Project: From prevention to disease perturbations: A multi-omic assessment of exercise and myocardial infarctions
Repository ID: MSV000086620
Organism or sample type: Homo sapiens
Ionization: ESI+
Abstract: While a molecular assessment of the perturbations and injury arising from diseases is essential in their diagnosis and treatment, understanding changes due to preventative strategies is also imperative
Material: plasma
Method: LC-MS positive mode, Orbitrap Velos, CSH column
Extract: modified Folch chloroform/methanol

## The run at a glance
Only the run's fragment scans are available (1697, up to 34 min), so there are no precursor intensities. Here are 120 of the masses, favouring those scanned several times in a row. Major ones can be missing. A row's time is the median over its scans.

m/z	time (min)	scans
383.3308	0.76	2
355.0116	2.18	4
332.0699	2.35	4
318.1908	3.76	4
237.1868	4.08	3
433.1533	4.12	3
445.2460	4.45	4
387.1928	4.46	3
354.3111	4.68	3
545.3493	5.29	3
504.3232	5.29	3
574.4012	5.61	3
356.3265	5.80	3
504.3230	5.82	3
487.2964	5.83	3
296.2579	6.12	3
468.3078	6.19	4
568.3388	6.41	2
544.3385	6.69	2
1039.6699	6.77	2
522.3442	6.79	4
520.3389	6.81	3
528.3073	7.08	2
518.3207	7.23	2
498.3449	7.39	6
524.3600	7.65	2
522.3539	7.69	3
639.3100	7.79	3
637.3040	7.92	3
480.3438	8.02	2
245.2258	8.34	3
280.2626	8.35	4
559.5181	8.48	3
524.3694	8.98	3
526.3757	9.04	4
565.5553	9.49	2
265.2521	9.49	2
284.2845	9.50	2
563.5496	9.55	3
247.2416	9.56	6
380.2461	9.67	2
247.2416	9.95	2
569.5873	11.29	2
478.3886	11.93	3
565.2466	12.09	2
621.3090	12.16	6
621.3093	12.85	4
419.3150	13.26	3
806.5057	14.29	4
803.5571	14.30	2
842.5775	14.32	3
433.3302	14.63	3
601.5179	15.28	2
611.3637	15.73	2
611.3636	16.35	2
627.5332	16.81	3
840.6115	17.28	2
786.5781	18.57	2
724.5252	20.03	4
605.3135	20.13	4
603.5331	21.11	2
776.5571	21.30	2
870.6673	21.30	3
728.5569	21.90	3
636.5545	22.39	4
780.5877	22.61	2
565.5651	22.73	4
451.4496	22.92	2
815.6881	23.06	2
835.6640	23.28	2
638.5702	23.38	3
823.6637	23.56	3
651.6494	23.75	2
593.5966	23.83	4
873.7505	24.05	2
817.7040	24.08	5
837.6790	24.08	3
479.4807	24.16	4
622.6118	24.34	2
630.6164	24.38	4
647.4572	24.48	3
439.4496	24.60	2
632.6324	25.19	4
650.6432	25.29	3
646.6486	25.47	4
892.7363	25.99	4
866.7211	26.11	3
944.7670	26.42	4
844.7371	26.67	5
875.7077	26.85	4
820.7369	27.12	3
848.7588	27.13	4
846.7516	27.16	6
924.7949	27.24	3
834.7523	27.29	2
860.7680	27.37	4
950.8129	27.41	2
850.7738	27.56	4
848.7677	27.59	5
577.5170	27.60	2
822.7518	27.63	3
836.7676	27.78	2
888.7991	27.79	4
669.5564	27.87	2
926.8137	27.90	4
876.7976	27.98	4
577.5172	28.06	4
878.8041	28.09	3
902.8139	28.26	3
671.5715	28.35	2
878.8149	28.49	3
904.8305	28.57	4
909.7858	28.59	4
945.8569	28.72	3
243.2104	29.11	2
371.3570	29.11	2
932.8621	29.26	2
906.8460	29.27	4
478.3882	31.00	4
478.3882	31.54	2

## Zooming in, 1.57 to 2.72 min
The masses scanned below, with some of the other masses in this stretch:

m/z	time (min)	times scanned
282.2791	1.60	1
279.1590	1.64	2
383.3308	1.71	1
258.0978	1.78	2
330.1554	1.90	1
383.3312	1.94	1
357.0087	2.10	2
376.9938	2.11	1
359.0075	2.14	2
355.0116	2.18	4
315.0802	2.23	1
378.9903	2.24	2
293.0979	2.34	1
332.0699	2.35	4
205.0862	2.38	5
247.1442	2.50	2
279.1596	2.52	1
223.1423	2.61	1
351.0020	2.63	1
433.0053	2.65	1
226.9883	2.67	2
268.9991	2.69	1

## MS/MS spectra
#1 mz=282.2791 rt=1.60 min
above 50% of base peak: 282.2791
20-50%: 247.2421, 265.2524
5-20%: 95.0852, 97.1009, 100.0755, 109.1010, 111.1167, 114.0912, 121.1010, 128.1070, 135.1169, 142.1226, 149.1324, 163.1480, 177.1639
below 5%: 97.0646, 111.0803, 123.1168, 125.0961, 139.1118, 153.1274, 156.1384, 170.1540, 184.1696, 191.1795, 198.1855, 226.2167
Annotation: Mass differences fit NH3 to 265.2524, H2O + NH3 to 247.2421. Tentatively the lipid FA 18:1 amide (C18H35NO, [M+H]+). Confidence 0.61.

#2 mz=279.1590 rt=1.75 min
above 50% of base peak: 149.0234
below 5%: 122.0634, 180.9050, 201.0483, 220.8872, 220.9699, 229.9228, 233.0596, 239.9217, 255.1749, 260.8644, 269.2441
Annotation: C16H23O4+; most likely C16H22O4 as [M+H]+. No structure assigned. Confidence 0.91. Likely class: Benzene and substituted derivatives.

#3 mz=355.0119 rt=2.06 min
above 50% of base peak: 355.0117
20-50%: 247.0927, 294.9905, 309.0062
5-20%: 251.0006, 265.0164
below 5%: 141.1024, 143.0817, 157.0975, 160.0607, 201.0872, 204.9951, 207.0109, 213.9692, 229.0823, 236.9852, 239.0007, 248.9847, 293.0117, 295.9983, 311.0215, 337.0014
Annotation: Mass differences fit CH2O2 to 309.0062, C2H4O2 to 294.9905. Fragments with one fitting formula: 143.0817 C6H11N2O2+. No formula scored well. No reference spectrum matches.

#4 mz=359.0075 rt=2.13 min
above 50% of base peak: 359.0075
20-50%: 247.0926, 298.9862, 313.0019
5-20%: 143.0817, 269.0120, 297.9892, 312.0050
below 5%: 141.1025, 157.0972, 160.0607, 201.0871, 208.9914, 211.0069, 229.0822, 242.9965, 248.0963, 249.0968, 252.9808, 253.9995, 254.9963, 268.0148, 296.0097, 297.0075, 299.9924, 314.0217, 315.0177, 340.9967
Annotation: Mass differences fit CH2O2 to 313.0019, C2H4O2 to 298.9862. Fragments with one fitting formula: 143.0817 C6H11N2O2+. No formula scored well. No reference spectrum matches.

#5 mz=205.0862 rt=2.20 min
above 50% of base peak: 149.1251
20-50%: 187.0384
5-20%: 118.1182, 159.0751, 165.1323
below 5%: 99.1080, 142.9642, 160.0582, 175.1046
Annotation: Best ion formula, uncertain: C12H13O3+. This scan alone may not settle the call. Much of the strong signal is not assigned to this ion.

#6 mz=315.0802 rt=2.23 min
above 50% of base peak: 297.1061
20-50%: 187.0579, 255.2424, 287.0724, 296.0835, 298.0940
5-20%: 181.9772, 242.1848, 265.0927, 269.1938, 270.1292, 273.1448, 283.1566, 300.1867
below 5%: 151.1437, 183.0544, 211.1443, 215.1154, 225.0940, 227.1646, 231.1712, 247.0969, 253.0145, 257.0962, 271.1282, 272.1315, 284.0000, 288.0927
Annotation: Best ion formula, uncertain: C10H16N2NaO8+. Another ion of the same compound would help confirm this.

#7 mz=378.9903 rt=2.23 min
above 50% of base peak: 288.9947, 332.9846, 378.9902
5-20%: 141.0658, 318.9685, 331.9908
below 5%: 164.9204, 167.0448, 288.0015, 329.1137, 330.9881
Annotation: Mass differences fit CH2O2 to 332.9846. Fragments with one fitting formula: 141.0658 C6H9N2O2+. Tentative formulas, best first: C11H13N2O7P2S+ 0.08. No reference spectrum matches.

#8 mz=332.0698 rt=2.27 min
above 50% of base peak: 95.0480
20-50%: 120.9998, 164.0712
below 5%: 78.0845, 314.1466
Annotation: [M+H]+ of C15H13N3O4S, probably Piroxicam, CN1C(C(=O)Nc2ccccn2)=C(O)c2ccccc2S1(=O)=O. Confidence 0.90. Likely class: Benzothiazines. This scan alone may not settle the call.
Chance of each structure for C15H13N3O4S [M+H]+:
Piroxicam, CN1C(C(=O)Nc2ccccn2)=C(O)c2ccccc2S1(=O)=O 0.90
other 0.10

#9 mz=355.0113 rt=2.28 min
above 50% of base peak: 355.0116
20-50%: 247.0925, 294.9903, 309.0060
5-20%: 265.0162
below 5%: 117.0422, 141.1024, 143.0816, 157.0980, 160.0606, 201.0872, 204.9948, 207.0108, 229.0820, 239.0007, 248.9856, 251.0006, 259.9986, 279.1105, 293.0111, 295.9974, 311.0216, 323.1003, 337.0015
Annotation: Mass differences fit CH2O2 to 309.0060, C2H4O2 to 294.9903. Fragments with one fitting formula: 143.0816 C6H11N2O2+. No formula scored well. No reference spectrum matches.

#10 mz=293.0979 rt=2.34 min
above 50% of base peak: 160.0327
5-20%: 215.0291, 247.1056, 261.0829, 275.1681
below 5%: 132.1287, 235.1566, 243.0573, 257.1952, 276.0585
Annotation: Best ion formula, uncertain: C10H17N2O8+. This scan alone may not settle the call.

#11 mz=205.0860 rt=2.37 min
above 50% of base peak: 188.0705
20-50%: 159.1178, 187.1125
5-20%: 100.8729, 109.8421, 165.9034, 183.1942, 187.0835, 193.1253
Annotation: Best ion formula, uncertain: C12H13O3+. This scan alone may not settle the call.

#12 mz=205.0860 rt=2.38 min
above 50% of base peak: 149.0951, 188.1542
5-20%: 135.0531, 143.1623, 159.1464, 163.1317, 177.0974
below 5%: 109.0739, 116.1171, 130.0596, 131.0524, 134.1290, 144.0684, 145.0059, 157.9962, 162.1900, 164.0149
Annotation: Best ion formula, uncertain: C12H13O3+. This scan alone may not settle the call. Confidence 0.77.

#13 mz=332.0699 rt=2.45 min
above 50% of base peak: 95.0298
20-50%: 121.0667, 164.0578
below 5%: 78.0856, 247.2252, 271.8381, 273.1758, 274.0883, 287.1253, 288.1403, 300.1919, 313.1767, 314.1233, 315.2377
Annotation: The ion is C15H14N3O4S+. This scan alone may not settle the call.

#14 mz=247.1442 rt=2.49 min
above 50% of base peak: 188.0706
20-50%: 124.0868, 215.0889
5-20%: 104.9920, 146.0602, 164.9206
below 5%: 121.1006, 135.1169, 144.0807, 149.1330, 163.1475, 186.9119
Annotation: Mass differences fit C3H9N to 188.0706. Best ion formula, uncertain: C14H19N2O2+. Confidence 0.70.

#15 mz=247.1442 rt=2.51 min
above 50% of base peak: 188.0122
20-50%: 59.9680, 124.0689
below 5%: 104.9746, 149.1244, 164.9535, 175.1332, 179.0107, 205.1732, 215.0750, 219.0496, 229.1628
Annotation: Best ion formula, uncertain: C14H19N2O2+. This scan alone may not settle the call. Much of the strong signal is not assigned to this ion.

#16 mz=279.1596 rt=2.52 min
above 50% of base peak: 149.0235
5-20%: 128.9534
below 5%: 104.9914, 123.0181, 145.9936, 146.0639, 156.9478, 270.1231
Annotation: C16H23O4+; most likely C16H22O4 as [M+H]+. No structure assigned. Confidence 0.98. Likely class: Benzene and substituted derivatives.

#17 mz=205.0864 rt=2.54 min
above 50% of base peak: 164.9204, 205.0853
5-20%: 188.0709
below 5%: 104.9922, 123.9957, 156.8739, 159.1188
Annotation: Likely inorganic or metal-containing ion. This scan alone may not settle the call. Confidence 0.78.

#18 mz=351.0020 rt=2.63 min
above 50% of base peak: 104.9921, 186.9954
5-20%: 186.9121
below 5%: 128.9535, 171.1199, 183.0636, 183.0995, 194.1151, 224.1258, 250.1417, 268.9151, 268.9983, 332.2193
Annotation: Reads as salt cluster ion (C8H12O8Na5+). Confidence 0.97.

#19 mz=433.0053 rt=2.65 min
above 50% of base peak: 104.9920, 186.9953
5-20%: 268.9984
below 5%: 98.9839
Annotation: Reads as salt cluster ion (C10H15O10Na6+). Confidence 0.87.

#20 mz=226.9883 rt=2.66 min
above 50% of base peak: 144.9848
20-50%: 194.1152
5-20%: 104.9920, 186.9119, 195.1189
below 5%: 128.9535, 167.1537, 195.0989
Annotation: Reads as salt cluster ion (C4H7O5Na4+). This scan alone may not settle the call. Confidence 0.95.

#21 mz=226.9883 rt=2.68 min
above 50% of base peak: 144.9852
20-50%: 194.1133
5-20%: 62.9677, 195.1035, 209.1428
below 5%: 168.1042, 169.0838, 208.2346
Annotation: Reads as salt cluster ion (C4H7O5Na4+). This scan alone may not settle the call. Confidence 0.95.

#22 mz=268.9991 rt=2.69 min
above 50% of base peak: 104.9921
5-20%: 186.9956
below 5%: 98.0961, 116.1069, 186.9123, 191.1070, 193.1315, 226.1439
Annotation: Reads as salt cluster ion (C6H9O6Na4+). This scan alone may not settle the call. Confidence 0.94.

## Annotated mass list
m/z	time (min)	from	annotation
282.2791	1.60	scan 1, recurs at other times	tentatively FA 18:1 amide, C18H35NO [M+H]+, usually a lab contaminant (perhaps background, or a peak's tail)
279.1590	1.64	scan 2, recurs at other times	probably C16H22O4 [M+H]+ (perhaps background, or a peak's tail)
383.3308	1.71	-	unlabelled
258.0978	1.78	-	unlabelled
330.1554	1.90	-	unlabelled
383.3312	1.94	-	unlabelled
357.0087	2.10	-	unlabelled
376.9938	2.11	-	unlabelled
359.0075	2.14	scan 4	unlabelled
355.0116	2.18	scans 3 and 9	unlabelled
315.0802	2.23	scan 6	tentatively C10H16N2NaO8+
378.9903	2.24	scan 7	unlabelled
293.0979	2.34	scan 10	tentatively C10H17N2O8+
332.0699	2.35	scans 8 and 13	likely Piroxicam, C15H13N3O4S [M+H]+
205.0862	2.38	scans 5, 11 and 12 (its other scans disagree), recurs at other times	tentatively C12H13O3+ (the spectrum may be mixed) (perhaps background, or a peak's tail)
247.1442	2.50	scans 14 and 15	tentatively C14H19N2O2+
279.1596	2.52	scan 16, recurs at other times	probably C16H22O4 [M+H]+ (perhaps background, or a peak's tail)
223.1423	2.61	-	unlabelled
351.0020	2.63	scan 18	probably a salt cluster ion
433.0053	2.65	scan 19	probably a salt cluster ion
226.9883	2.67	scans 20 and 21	probably a salt cluster ion
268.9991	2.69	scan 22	probably a salt cluster ion